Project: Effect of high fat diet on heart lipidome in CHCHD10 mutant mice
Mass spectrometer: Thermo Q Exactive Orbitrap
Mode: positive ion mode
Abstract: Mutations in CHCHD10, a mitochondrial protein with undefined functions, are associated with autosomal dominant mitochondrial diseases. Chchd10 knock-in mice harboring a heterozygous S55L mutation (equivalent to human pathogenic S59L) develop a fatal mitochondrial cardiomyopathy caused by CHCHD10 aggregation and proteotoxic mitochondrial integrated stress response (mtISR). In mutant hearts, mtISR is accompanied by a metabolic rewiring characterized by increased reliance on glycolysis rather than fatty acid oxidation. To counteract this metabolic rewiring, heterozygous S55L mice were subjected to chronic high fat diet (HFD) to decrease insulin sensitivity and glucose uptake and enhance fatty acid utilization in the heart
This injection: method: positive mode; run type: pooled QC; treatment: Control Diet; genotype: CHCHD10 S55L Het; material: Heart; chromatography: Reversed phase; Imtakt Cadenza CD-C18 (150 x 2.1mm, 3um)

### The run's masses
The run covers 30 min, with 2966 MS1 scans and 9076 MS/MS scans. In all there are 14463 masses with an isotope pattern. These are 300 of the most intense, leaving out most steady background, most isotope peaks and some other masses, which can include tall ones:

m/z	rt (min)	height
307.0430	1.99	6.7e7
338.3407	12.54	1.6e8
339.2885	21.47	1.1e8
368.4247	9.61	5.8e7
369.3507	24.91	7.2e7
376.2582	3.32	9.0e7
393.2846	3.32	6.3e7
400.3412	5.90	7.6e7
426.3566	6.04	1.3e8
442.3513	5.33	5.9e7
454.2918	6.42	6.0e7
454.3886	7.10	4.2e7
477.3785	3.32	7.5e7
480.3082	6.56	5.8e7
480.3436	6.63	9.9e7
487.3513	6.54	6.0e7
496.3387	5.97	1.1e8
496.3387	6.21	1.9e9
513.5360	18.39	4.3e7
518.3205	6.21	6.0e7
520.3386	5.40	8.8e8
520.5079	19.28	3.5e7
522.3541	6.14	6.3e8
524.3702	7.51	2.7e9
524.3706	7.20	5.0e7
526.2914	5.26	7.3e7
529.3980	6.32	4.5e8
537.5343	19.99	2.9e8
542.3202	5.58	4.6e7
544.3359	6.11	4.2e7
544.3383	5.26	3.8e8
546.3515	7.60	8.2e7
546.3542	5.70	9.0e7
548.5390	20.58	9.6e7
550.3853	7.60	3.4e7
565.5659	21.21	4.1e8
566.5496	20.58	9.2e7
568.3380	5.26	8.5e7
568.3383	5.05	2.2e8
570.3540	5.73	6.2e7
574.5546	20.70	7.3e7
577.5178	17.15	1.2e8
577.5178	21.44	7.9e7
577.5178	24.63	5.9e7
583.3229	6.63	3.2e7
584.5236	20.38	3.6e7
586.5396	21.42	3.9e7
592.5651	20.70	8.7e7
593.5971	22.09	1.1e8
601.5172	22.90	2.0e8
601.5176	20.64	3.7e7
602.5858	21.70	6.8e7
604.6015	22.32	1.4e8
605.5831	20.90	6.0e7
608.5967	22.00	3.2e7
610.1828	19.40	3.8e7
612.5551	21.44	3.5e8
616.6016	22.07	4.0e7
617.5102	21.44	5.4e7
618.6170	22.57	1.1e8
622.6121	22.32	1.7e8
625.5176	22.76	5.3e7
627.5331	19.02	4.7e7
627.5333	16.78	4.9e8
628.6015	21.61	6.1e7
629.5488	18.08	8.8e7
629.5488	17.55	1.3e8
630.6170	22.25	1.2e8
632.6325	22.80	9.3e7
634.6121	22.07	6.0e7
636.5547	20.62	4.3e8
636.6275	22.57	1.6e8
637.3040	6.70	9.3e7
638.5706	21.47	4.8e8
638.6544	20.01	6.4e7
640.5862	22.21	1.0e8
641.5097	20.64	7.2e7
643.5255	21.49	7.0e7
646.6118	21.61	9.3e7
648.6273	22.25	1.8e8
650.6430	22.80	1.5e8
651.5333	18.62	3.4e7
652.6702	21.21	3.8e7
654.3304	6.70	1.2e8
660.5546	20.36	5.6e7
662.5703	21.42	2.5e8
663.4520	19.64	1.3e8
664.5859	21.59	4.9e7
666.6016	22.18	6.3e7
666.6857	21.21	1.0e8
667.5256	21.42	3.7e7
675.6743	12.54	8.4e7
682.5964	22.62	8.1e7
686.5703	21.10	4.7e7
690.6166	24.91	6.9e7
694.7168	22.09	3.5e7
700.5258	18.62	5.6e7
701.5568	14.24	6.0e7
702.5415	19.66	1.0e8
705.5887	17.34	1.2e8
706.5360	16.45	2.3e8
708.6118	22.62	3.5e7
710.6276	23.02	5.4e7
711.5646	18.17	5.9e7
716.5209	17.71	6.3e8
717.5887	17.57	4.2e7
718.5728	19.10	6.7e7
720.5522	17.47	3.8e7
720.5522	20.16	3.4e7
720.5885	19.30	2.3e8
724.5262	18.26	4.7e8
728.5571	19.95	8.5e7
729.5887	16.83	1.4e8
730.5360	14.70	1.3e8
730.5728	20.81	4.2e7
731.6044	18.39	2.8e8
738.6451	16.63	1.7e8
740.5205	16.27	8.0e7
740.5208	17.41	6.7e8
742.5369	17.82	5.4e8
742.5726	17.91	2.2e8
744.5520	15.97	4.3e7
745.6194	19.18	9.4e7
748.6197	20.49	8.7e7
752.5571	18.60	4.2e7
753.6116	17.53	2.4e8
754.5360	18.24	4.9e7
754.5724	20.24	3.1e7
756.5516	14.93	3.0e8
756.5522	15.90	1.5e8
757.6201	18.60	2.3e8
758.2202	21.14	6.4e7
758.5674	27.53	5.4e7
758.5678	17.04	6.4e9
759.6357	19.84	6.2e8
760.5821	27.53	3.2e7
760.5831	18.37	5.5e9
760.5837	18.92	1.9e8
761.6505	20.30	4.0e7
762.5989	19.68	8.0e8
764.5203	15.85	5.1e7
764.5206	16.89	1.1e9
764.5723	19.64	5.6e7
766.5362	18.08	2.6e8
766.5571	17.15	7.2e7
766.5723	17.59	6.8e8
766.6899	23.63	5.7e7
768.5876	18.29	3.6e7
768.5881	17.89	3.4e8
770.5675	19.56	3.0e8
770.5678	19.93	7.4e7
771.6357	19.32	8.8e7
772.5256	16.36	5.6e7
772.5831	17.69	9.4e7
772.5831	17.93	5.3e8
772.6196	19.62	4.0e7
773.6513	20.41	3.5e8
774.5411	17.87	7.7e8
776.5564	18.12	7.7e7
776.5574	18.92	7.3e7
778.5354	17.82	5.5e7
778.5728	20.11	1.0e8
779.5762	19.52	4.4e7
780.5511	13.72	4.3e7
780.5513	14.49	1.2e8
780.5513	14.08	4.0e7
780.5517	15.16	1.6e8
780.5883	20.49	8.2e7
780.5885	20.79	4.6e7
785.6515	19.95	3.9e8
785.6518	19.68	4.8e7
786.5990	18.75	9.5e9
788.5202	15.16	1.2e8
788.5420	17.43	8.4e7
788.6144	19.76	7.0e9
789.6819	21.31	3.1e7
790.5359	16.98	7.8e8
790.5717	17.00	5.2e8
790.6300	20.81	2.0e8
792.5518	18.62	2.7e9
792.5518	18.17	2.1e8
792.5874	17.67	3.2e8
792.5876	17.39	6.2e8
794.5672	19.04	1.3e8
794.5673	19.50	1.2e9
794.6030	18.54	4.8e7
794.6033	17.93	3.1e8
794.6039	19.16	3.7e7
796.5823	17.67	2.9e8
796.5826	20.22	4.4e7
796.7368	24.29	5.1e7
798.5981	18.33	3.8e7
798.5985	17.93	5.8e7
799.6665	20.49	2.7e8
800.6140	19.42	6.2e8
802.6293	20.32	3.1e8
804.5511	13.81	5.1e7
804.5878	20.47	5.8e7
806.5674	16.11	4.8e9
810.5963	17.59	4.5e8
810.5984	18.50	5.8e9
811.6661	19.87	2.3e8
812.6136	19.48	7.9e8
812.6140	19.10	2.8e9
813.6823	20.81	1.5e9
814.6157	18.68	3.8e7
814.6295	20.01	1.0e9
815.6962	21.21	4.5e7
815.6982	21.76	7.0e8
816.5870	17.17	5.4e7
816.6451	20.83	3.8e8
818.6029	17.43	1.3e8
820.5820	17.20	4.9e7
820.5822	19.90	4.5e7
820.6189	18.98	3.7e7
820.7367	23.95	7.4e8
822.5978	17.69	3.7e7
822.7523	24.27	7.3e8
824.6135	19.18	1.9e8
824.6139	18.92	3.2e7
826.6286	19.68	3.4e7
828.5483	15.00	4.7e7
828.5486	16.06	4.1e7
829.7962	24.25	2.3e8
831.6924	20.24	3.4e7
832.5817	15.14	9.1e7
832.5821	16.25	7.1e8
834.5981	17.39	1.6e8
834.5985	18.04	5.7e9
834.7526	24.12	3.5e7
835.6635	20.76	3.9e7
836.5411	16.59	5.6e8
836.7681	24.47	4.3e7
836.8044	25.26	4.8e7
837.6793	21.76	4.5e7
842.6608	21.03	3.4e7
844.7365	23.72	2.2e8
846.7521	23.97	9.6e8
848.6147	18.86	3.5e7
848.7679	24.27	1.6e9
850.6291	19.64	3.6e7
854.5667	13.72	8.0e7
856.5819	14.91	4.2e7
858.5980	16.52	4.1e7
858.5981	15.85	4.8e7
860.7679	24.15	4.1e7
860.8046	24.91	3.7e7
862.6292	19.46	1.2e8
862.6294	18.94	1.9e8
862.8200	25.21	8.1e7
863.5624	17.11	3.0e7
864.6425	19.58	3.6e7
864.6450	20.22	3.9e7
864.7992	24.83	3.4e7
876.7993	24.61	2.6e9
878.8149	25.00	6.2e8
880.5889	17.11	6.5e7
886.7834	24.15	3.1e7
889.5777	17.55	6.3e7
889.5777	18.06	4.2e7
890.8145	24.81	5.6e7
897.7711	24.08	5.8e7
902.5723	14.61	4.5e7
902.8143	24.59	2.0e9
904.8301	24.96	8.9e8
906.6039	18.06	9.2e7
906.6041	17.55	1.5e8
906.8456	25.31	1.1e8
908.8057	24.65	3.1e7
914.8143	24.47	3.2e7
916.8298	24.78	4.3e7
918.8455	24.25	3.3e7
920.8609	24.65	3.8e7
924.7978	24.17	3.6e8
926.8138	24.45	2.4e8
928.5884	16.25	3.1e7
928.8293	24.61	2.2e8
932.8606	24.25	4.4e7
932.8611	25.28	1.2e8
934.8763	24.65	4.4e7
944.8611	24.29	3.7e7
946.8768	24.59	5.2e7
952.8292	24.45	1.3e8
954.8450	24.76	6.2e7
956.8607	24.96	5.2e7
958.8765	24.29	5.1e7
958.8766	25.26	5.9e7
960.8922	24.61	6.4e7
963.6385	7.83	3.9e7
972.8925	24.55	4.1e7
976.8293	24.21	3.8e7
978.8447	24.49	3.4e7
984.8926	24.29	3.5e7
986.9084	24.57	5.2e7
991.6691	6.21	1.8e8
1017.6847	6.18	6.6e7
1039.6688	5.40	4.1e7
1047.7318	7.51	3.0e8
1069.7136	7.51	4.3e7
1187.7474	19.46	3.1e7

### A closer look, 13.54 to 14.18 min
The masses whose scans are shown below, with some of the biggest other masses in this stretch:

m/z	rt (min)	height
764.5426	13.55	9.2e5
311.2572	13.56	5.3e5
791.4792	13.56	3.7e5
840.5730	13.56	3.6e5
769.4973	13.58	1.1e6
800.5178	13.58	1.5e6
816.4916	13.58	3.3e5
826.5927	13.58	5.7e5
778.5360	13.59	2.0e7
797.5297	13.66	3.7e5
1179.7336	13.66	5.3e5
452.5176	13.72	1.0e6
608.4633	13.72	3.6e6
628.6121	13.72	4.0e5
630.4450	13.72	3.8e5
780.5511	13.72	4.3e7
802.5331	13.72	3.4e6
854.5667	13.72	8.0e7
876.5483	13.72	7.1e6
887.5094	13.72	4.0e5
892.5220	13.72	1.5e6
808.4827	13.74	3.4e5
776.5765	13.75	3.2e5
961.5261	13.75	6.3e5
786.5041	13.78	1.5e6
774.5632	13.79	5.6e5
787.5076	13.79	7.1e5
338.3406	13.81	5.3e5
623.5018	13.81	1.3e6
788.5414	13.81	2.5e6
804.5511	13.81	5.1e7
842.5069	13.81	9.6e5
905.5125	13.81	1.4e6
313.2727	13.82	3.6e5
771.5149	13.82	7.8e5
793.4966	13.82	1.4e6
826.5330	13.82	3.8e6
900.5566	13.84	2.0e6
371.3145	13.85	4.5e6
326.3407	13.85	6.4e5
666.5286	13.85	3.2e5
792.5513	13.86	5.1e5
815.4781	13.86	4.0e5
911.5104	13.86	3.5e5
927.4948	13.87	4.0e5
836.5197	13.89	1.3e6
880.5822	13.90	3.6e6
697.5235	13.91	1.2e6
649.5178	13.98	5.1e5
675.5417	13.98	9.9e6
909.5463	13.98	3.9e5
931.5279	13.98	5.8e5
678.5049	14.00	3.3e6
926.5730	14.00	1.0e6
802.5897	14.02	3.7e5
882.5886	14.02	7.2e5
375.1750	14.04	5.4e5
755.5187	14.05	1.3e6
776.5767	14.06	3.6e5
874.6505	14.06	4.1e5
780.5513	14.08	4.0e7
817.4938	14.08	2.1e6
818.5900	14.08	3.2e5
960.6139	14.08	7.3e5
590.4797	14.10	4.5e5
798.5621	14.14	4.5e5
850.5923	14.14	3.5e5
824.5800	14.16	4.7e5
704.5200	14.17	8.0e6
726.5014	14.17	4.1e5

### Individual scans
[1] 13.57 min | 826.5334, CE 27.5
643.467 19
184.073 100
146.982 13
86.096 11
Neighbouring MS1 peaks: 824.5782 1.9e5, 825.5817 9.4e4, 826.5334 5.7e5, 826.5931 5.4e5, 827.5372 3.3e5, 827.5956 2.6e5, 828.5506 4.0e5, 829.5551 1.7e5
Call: The ion is C46H78NNaO8P+. Likely class: Glycerophospholipids. This ion alone may not settle the call.
Annotated peaks: 146.982 C2H5NaO4P+; 86.096 C5H12N+

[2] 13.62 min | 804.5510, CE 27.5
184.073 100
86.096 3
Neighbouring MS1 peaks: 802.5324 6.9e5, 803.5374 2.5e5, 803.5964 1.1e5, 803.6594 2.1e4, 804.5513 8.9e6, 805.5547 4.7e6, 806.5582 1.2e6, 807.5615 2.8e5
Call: Elutes with scan 1, and together they fit one molecule, C46H78NO8P, as [M+Na]+ there and [M+H]+ here. Lipid PC 38:7 (C46H78NO8P, [M+H]+); chains and positions are not fixed.

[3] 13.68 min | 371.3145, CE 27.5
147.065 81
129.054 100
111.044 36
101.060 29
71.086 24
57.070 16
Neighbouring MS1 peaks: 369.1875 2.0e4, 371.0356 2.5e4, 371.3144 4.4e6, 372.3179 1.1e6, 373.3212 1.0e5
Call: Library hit: Di(2-ethylhexyl) adipate; C22H42O4; [M+H]+; CCCCC(CC)COC(=O)CCCCC(=O)OCC(CC)CCCC. Belongs to Lipids and lipid-like molecules / Fatty Acyls.
Annotated peaks: 147.065 C6H11O4+; 129.054 C6H9O3+; 111.044 C6H7O2+; 101.060 C5H9O2+; 71.086 C5H11+; 57.070 C4H9+ (piece *CCCC)

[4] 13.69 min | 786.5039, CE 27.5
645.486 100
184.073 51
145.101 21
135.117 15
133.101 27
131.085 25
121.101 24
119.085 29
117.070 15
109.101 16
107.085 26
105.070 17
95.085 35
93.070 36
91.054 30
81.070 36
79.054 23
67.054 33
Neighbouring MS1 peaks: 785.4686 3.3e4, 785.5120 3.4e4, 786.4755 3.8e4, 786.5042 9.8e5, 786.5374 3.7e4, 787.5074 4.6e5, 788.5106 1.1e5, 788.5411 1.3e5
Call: The ion is C45H73NO8P+. Likely class: Glycerophospholipids.
Annotated peaks: 645.486 C43H65O4+; 145.101 C11H13+; 135.117 C10H15+; 133.101 C10H13+; 131.085 C10H11+; 121.101 C9H13+; 119.085 C9H11+; 117.070 C9H9+; 109.101 C8H13+; 107.085 C8H11+; 105.070 C8H9+; 95.085 C7H11+; 93.070 C7H9+; 91.054 C7H7+; 81.070 C6H9+; 79.054 C6H7+; 67.054 C5H7+

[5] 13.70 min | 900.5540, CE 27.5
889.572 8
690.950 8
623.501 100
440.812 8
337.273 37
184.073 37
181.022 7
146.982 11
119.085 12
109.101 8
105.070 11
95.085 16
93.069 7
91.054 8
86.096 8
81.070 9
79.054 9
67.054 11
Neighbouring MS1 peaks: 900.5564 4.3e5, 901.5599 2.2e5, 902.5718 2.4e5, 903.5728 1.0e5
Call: Tentative composition C47H83NO13P+. Likely class: Glycerophospholipids. This scan alone may not settle the call.
Annotated peaks: 337.273 C21H37O3+; 119.085 C9H11+; 109.101 C8H13+; 105.070 C8H9+; 95.085 C7H11+; 93.069 C7H9+; 91.054 C7H7+; 81.070 C6H9+; 79.054 C6H7+; 67.054 C5H7+

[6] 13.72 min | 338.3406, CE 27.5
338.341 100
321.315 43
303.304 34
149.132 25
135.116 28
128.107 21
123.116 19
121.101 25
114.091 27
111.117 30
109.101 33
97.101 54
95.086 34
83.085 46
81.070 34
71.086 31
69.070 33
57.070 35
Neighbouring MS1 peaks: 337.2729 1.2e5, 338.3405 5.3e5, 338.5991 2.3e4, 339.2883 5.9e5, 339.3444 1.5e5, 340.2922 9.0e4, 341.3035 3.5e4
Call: Lipid FA 22:1 amide (C22H43NO, [M+H]+), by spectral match. Belongs to fatty acid amide.
Annotated peaks: 338.341 C22H44NO+ precursor; 321.315 C22H41O+; 303.304 C22H39+; 149.132 C11H17+; 135.116 C10H15+; 128.107 C7H14NO+; 123.116 C9H15+; 121.101 C9H13+; 114.091 C6H12NO+; 111.117 C8H15+; 109.101 C8H13+; 97.101 C7H13+; 95.086 C7H11+; 83.085 C6H11+; 81.070 C6H9+; 71.086 C5H11+; 69.070 C5H9+; 57.070 C4H9+

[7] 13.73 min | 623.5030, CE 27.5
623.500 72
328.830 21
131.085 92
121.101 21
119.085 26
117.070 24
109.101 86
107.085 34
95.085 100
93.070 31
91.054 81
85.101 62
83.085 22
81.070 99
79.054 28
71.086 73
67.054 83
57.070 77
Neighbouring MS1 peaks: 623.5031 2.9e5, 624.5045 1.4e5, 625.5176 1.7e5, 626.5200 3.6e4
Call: Tentative composition C41H67O4+.
Annotated peaks: 623.500 C41H67O4+ precursor; 131.085 C10H11+; 121.101 C9H13+; 119.085 C9H11+; 117.070 C9H9+; 109.101 C8H13+; 107.085 C8H11+; 95.085 C7H11+; 93.070 C7H9+; 91.054 C7H7+; 85.101 C6H13+; 83.085 C6H11+; 81.070 C6H9+; 79.054 C6H7+; 71.086 C5H11+; 67.054 C5H7+; 57.070 C4H9+

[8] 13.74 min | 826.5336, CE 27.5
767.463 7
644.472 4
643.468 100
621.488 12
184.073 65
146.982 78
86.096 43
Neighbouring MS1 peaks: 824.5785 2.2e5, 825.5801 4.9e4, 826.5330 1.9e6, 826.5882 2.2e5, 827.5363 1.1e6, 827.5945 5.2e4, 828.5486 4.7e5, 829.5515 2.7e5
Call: Elutes with scan 2, and together they fit one molecule, C46H78NO8P, as [M+H]+ there and [M+Na]+ here. The ion is then C46H78NNaO8P+.
Annotated peaks: 767.463 C43H69NaO8P+; 621.488 C41H65O4+; 146.982 C2H5NaO4P+; 86.096 C5H12N+

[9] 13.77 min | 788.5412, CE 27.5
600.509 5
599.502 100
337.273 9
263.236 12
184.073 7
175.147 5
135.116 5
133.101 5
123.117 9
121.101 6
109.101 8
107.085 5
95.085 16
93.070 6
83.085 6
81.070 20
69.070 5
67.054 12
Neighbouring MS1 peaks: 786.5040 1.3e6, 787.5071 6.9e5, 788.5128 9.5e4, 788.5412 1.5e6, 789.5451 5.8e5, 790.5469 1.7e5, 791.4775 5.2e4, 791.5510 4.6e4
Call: Fragments are those of a phosphatidylglycerol (or its isomer BMP). Mass fits PG 36:4, C42H75O10P, as [M+NH4]+. Sum composition; the individual chains are not resolved.
Annotated peaks: 600.509 C35H71NO4P+; 599.502 C39H67O4+; 337.273 C21H37O3+; 263.236 C18H31O+; 175.147 C13H19+; 135.116 C10H15+; 133.101 C10H13+; 123.117 C9H15+; 121.101 C9H13+; 109.101 C8H13+; 107.085 C8H11+; 95.085 C7H11+; 93.070 C7H9+; 83.085 C6H11+; 81.070 C6H9+; 69.070 C5H9+; 67.054 C5H7+

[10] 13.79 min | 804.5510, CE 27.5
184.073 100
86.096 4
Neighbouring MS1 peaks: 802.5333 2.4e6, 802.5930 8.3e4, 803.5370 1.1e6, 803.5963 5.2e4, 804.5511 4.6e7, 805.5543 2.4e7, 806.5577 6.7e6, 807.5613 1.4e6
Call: This mass peaks at the same time as that of scan 1, and together they fit one molecule, C46H78NO8P, as [M+Na]+ there and [M+H]+ here. That would make the ion C46H79NO8P+.
Annotated peaks: 86.096 C5H12N+

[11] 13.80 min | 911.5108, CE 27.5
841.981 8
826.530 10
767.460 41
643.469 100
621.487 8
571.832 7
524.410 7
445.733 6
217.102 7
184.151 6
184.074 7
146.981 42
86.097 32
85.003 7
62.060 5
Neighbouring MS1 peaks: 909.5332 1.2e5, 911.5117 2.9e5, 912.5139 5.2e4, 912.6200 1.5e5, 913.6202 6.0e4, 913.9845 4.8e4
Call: By mass alone: 86.097 C5H12N+, 62.060 C2H8NO+.

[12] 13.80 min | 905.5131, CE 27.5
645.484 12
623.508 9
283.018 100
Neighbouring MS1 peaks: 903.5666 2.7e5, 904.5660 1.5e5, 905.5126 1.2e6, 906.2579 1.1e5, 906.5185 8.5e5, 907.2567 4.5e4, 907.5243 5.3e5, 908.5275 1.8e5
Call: Comes out with scan 5, and the two masses fit one molecule, C47H79O13P, as [M+NH4]+ there and [M+Na]+ here. Lipid PI 38:6 (C47H79O13P, [M+Na]+); chains and positions are not fixed.
Annotated peaks: 623.508 C34H71O9+; 283.018 C6H13NaO9P+

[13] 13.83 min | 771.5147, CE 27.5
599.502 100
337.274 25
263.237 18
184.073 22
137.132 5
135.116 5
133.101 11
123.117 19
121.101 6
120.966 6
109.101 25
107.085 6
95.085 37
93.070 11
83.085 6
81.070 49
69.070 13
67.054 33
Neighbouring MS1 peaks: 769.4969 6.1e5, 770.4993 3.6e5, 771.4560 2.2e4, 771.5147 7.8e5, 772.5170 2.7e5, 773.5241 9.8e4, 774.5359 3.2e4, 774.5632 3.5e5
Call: Tentative composition C42H76O10P+.
Annotated peaks: 599.502 C39H67O4+; 337.274 C21H37O3+; 263.237 C18H31O+; 137.132 C10H17+; 135.116 C10H15+; 133.101 C10H13+; 123.117 C9H15+; 121.101 C9H13+; 109.101 C8H13+; 107.085 C8H11+; 95.085 C7H11+; 93.070 C7H9+; 83.085 C6H11+; 81.070 C6H9+; 69.070 C5H9+; 67.054 C5H7+

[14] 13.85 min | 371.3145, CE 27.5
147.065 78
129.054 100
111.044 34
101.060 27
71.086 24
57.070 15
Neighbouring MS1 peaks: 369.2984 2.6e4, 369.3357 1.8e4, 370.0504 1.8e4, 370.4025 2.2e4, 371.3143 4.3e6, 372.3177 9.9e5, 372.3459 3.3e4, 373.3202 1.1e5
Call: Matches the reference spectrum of Di(2-ethylhexyl) adipate. Formula C22H42O4, ion [M+H]+, structure C(CC)(CCCC)COC(=O)CCCCC(=O)OCC(CC)CCCC. Belongs to Fatty Acyls.
Annotated peaks: 147.065 C6H11O4+; 129.054 C6H9O3+; 111.044 C6H7O2+; 101.060 C5H9O2+; 71.086 C5H11+; 57.070 C4H9+ (piece *CCCC)

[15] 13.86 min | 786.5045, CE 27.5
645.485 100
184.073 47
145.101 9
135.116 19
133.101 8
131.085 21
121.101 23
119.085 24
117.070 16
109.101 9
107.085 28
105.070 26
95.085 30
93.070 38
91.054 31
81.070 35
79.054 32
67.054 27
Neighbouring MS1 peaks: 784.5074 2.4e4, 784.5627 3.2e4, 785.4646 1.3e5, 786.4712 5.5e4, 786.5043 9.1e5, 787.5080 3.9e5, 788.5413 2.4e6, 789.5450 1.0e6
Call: The ion is C45H73NO8P+. Likely class: Glycerophospholipids.
Annotated peaks: 145.101 C11H13+; 135.116 C10H15+; 133.101 C10H13+; 131.085 C10H11+; 121.101 C9H13+; 119.085 C9H11+; 117.070 C9H9+; 109.101 C8H13+; 107.085 C8H11+; 105.070 C8H9+; 95.085 C7H11+; 93.070 C7H9+; 91.054 C7H7+; 81.070 C6H9+; 79.054 C6H7+; 67.054 C5H7+

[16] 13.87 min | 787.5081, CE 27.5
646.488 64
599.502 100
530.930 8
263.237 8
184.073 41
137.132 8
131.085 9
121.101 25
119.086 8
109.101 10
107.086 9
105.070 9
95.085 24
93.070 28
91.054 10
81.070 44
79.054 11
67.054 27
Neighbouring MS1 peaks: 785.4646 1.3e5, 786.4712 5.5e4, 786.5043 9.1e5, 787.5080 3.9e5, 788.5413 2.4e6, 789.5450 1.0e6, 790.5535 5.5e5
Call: The ion is C45H73NO8P+. Likely class: Glycerophospholipids. What was isolated is the M+1 isotope of that ion.

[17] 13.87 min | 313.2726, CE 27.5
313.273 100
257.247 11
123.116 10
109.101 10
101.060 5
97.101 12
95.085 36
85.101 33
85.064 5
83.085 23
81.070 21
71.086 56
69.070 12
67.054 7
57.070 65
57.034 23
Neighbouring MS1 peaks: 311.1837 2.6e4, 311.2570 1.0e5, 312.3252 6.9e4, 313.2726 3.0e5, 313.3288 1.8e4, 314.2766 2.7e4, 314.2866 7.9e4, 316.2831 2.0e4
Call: The ion is C19H37O3+. Likely class: Glycerolipids.
Annotated peaks: 313.273 C19H37O3+ precursor; 257.247 C16H33O2+; 123.116 C9H15+; 109.101 C8H13+; 101.060 C5H9O2+; 97.101 C7H13+; 95.085 C7H11+; 85.101 C6H13+; 85.064 C5H9O+; 83.085 C6H11+; 81.070 C6H9+; 71.086 C5H11+; 69.070 C5H9+; 67.054 C5H7+; 57.070 C4H9+; 57.034 C3H5O+

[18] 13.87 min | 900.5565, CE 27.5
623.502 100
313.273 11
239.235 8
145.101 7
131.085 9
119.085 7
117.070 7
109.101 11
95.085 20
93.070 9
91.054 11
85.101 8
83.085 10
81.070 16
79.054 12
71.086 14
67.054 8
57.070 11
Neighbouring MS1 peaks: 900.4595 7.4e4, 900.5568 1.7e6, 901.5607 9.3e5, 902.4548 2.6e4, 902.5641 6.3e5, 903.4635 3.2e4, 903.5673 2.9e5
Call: Comes out with scan 12, and together they fit one molecule, C47H79O13P, as [M+Na]+ there and [M+NH4]+ here. Level 3: PI 38:6 | C47H79O13P | [M+NH4]+.
Annotated peaks: 313.273 C19H37O3+; 145.101 C11H13+; 131.085 C10H11+; 119.085 C9H11+; 117.070 C9H9+; 109.101 C8H13+; 95.085 C7H11+; 93.070 C7H9+; 91.054 C7H7+; 85.101 C6H13+; 83.085 C6H11+; 81.070 C6H9+; 79.054 C6H7+; 71.086 C5H11+; 67.054 C5H7+; 57.070 C4H9+

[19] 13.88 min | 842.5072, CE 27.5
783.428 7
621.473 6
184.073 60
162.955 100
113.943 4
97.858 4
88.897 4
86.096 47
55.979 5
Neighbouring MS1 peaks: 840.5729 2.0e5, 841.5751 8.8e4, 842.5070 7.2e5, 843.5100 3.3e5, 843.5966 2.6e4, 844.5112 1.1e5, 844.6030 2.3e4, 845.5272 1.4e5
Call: This mass peaks at the same time as that of scan 2, and together they fit one molecule, C46H78NO8P, as [M+H]+ there and [M+K]+ here. Likely the lipid PC 38:7 (C46H78NO8P, [M+K]+). This ion alone may not settle the call.
Annotated peaks: 162.955 C2H5KO4P+; 86.096 C5H12N+

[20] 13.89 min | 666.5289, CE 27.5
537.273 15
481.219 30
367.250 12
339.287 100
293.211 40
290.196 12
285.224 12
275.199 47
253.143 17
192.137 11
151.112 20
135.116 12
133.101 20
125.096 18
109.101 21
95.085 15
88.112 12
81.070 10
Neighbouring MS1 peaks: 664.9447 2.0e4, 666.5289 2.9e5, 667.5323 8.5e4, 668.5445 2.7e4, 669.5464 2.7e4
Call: Tentative composition C39H72NO7+.
Annotated peaks: 293.211 C18H29O3+; 290.196 C14H28NO5+; 275.199 C18H27O2+; 253.143 C14H21O4+; 192.137 C12H18NO+; 151.112 C10H15O+; 135.116 C10H15+; 133.101 C10H13+; 125.096 C8H13O+; 109.101 C8H13+; 95.085 C7H11+; 81.070 C6H9+

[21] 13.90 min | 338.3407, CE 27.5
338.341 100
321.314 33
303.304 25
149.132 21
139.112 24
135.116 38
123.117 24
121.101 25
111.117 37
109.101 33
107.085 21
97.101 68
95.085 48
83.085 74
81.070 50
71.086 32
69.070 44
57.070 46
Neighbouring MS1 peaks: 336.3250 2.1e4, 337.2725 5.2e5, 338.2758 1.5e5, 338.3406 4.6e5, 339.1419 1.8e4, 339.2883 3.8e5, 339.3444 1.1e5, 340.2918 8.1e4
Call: Ion C22H44NO+, likely [M+H]+ of C22H43NO; structure open. Likely class: Fatty Acyls.
Annotated peaks: 338.341 C22H44NO+ precursor; 321.314 C22H41O+; 303.304 C22H39+; 149.132 C11H17+; 139.112 C9H15O+; 135.116 C10H15+; 123.117 C9H15+; 121.101 C9H13+; 111.117 C8H15+; 109.101 C8H13+; 107.085 C8H11+; 97.101 C7H13+; 95.085 C7H11+; 83.085 C6H11+; 81.070 C6H9+; 71.086 C5H11+; 69.070 C5H9+; 57.070 C4H9+

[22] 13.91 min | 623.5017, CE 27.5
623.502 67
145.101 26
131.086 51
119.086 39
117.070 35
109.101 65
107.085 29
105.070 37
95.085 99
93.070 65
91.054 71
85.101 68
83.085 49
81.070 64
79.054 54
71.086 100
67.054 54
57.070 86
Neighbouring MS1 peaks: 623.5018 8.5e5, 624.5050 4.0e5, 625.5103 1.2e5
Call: Tentative composition C41H67O4+.
Annotated peaks: 623.502 C41H67O4+ precursor; 145.101 C11H13+; 131.086 C10H11+; 119.086 C9H11+; 117.070 C9H9+; 109.101 C8H13+; 107.085 C8H11+; 105.070 C8H9+; 95.085 C7H11+; 93.070 C7H9+; 91.054 C7H7+; 85.101 C6H13+; 83.085 C6H11+; 81.070 C6H9+; 79.054 C6H7+; 71.086 C5H11+; 67.054 C5H7+; 57.070 C4H9+

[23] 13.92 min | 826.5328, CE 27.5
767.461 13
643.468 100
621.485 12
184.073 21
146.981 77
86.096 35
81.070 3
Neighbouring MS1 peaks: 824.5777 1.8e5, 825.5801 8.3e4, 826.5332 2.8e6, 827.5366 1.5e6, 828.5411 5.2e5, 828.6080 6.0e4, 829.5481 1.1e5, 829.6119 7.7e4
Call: This mass peaks at the same time as that of scan 2, and the two masses fit one molecule, C46H78NO8P, as [M+H]+ there and [M+Na]+ here. That would make the ion C46H78NNaO8P+.
Annotated peaks: 767.461 C43H69NaO8P+; 146.981 C2H5NaO4P+; 86.096 C5H12N+

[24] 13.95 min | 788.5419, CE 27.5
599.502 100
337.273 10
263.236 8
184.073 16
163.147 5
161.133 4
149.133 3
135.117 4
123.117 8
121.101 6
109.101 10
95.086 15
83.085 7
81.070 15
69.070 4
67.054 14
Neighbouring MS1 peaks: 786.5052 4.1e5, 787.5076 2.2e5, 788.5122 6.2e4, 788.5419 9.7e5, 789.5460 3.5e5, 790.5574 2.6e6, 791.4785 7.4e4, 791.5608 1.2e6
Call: [M+NH4]+ of PG 36:4, C42H75O10P (rule-based lipid annotation). Only the total of carbons and double bonds is known.
Annotated peaks: 599.502 C39H67O4+; 337.273 C21H37O3+; 263.236 C18H31O+; 163.147 C12H19+; 135.117 C10H15+; 123.117 C9H15+; 121.101 C9H13+; 109.101 C8H13+; 95.086 C7H11+; 83.085 C6H11+; 81.070 C6H9+; 67.054 C5H7+

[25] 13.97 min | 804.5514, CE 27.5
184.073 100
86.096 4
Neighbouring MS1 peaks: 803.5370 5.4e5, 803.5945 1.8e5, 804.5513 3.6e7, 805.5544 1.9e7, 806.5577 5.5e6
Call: This mass peaks at the same time as that of scan 1, and the two masses fit one molecule, C46H78NO8P, as [M+Na]+ there and [M+H]+ here. Lipid PC 38:7 (C46H78NO8P, [M+H]+); chains and positions are not fixed.
Annotated peaks: 86.096 C5H12N+

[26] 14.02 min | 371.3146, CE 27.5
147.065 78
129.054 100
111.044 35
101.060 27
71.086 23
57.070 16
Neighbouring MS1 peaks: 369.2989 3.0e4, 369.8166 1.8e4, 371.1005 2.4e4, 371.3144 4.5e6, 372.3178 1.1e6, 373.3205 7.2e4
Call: [M+H]+ of Di(2-ethylhexyl) adipate (C22H42O4); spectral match. CCCCC(CC)COC(=O)CCCCC(=O)OCC(CC)CCCC. (Fatty Acyls).
Annotated peaks: 147.065 C6H11O4+; 129.054 C6H9O3+; 111.044 C6H7O2+; 101.060 C5H9O2+; 71.086 C5H11+; 57.070 C4H9+ (piece *CCCC)

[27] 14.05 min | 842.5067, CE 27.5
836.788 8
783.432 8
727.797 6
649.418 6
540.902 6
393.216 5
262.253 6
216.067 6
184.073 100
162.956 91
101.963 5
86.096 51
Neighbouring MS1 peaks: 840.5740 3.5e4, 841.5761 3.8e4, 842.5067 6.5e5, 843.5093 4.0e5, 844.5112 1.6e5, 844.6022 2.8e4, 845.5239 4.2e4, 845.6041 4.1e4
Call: This mass peaks at the same time as that of scan 2, and together they fit one molecule, C46H78NO8P, as [M+H]+ there and [M+K]+ here. Likely the lipid PC 38:7 (C46H78NO8P, [M+K]+). This ion alone may not settle the call.
Annotated peaks: 783.432 C43H69KO8P+; 649.418 C32H67KO8P+; 393.216 C17H39KO5P+; 262.253 C18H32N+; 162.956 C2H5KO4P+; 86.096 C5H12N+

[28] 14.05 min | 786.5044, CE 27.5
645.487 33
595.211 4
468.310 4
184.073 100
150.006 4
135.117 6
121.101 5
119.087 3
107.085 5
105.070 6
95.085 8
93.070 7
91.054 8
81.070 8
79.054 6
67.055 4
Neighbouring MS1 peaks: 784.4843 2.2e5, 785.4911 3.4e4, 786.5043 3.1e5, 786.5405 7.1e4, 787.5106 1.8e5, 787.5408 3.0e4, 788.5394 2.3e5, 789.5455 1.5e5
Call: The ion is C45H73NO8P+. Likely class: Glycerophospholipids.
Annotated peaks: 645.487 C43H65O4+; 468.310 C29H42NO4+; 135.117 C10H15+; 121.101 C9H13+; 107.085 C8H11+; 105.070 C8H9+; 95.085 C7H11+; 93.070 C7H9+; 91.054 C7H7+; 81.070 C6H9+; 79.054 C6H7+; 67.055 C5H7+

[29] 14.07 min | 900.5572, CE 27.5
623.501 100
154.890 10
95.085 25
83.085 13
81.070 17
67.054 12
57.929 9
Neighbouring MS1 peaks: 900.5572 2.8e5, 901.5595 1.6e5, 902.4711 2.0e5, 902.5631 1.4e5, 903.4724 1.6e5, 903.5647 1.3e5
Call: This mass peaks at the same time as that of scan 12, and the two masses fit one molecule, C47H79O13P, as [M+Na]+ there and [M+NH4]+ here. PI 38:6, C47H79O13P, [M+NH4]+; phosphatidylinositol by its class-specific fragments. Sum composition; the individual chains are not resolved.
Annotated peaks: 95.085 C7H11+; 83.085 C6H11+; 81.070 C6H9+; 67.054 C5H7+

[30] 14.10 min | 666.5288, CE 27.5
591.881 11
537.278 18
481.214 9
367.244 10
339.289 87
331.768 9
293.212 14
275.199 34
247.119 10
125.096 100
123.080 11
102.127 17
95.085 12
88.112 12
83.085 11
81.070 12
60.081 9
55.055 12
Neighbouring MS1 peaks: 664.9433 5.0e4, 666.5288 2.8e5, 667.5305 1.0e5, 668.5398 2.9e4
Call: Candidate ion formulas, none certain: C39H72NO7+ 0.85. Assuming C39H72NO7+: assigned ions: 339.289 C21H39O3+, 275.199 C18H27O2+, 125.096 C8H13O+, 123.080 C8H11O+, 102.127 C6H16N+, 95.085 C7H11+, 88.112 C5H14N+, 83.085 C6H11+, 81.070 C6H9+, 60.081 C3H10N+, 55.055 C4H7+.

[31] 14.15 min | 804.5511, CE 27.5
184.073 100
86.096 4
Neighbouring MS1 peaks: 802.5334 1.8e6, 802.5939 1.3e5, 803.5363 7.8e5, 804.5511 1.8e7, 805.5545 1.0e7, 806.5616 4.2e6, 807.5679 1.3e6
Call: This mass peaks at the same time as that of scan 1, and the two masses fit one molecule, C46H78NO8P, as [M+Na]+ there and [M+H]+ here. Lipid PC 38:7 (C46H78NO8P, [M+H]+); chains and positions are not fixed.

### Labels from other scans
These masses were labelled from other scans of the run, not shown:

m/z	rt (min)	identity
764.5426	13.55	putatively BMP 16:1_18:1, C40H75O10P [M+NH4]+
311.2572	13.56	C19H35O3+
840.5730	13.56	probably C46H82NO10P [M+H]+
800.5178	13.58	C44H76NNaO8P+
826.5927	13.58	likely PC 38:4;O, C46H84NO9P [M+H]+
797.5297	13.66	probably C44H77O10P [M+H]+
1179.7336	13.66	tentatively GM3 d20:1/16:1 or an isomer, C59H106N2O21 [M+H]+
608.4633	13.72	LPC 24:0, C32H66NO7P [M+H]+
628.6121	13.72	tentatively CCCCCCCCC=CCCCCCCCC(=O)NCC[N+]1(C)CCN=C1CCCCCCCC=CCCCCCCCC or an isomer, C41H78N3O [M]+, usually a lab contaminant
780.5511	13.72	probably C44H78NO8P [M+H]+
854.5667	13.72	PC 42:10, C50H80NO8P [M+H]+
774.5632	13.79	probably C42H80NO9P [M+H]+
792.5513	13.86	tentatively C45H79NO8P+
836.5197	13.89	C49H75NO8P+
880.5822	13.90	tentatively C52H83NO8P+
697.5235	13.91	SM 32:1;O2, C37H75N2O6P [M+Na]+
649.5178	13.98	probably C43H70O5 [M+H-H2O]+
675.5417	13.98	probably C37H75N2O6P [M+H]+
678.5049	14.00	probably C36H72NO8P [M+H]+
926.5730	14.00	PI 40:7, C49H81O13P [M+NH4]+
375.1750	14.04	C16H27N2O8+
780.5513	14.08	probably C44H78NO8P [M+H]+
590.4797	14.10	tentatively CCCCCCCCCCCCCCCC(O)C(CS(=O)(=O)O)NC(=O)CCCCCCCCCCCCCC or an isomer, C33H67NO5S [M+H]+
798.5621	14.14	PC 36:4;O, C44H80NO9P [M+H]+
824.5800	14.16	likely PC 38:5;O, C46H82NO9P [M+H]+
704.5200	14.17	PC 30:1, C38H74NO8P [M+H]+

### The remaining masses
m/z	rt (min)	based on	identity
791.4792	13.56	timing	probably [M+2Na-H]+ of the molecule that gives 764.5426 (putatively BMP 16:1_18:1)
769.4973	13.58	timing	probably [M+Na]+ of the molecule that gives 764.5426 (putatively BMP 16:1_18:1)
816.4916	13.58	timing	probably [M+K]+ of the molecule that gives 800.5178 (C44H76NO8P)
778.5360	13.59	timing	probably [M+H]+ of the molecule that gives 800.5178 (C44H76NO8P)
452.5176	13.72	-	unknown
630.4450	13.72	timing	probably [M+Na]+ of the molecule that gives 608.4633 (LPC 24:0)
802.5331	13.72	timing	probably [M+Na]+ of the molecule that gives 780.5511 (C44H78NO8P)
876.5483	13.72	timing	probably [M+Na]+ of the molecule that gives 854.5667 (PC 42:10)
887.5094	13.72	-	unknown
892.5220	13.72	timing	probably [M+K]+ of the molecule that gives 854.5667 (PC 42:10)
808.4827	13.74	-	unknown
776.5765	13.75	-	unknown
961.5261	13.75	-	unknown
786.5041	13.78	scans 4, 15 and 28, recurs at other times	C45H73NO8P+ (perhaps background, or a peak's tail)
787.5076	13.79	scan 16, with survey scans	probably an isotope peak of 786.5041
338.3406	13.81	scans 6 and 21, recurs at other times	putatively FA 22:1 amide, C22H43NO [M+H]+, usually a lab contaminant (perhaps background, or a peak's tail)
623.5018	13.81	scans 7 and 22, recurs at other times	tentatively C41H67O4+ (perhaps background, or a peak's tail)
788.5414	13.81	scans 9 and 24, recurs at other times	PG 36:4 or its isomer BMP, C42H75O10P [M+NH4]+ (perhaps background, or a peak's tail)
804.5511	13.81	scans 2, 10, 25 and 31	PC 38:7, C46H78NO8P [M+H]+
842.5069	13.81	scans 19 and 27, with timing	probably [M+K]+ of the molecule that gives 804.5511 (PC 38:7)
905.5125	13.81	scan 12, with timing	probably [M+Na]+ of the molecule that gives 900.5566 (PI 38:6)
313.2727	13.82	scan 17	C19H37O3+
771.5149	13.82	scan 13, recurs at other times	tentatively C42H76O10P+ (perhaps background, or a peak's tail)
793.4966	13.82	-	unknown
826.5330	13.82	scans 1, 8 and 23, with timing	probably [M+Na]+ of the molecule that gives 804.5511 (PC 38:7)
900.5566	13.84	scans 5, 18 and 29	PI 38:6, C47H79O13P [M+NH4]+
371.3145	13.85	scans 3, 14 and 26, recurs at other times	putatively Di(2-ethylhexyl) adipate, C22H42O4 [M+H]+, usually a lab contaminant (perhaps background, or a peak's tail)
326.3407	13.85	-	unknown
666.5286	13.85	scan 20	tentatively C39H72NO7+
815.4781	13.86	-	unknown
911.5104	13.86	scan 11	unknown
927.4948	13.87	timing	probably [M+2Na-H]+ of the molecule that gives 900.5566 (PI 38:6)
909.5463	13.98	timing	probably [M+H]+ of the molecule that gives 926.5730 (PI 40:7)
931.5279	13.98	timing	probably [M+Na]+ of the molecule that gives 926.5730 (PI 40:7)
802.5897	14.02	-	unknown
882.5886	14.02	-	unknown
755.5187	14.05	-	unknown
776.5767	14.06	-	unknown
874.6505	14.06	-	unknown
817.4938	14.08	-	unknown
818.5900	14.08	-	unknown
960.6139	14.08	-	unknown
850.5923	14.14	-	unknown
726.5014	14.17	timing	probably [M+Na]+ of the molecule that gives 704.5200 (PC 30:1)

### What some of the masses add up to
- At 13.55 min, 3 masses probably come from one molecule, putatively BMP 16:1_18:1 (C40H75O10P): 764.5426 [M+NH4]+, 769.4973 [M+Na]+ and 791.4792 [M+2Na-H]+.
- At 13.58 min, 3 masses probably come from one molecule, C44H76NO8P: 800.5178 [M+Na]+, 778.5360 [M+H]+ and 816.4916 [M+K]+.
- At 13.72 min, 3 masses probably come from one molecule, PC 42:10 (C50H80NO8P): 854.5667 [M+H]+, 876.5483 [M+Na]+ and 892.5220 [M+K]+.
- At 13.72 min, 2 masses probably come from one molecule, LPC 24:0 (C32H66NO7P): 608.4633 [M+H]+ and 630.4450 [M+Na]+.
- At 13.72 min, 2 masses probably come from one molecule, C44H78NO8P: 780.5511 [M+H]+ and 802.5331 [M+Na]+.
- At 13.81 min, 3 masses probably come from one molecule, PC 38:7 (C46H78NO8P): 804.5511 [M+H]+, 826.5330 [M+Na]+ and 842.5069 [M+K]+.
- At 13.84 min, 3 masses probably come from one molecule, PI 38:6 (C47H79O13P): 900.5566 [M+NH4]+, 905.5125 [M+Na]+ and 927.4948 [M+2Na-H]+.
- At 14.00 min, 3 masses probably come from one molecule, PI 40:7 (C49H81O13P): 926.5730 [M+NH4]+, 909.5463 [M+H]+ and 931.5279 [M+Na]+.
- At 14.17 min, 2 masses probably come from one molecule, PC 30:1 (C38H74NO8P): 704.5200 [M+H]+ and 726.5014 [M+Na]+.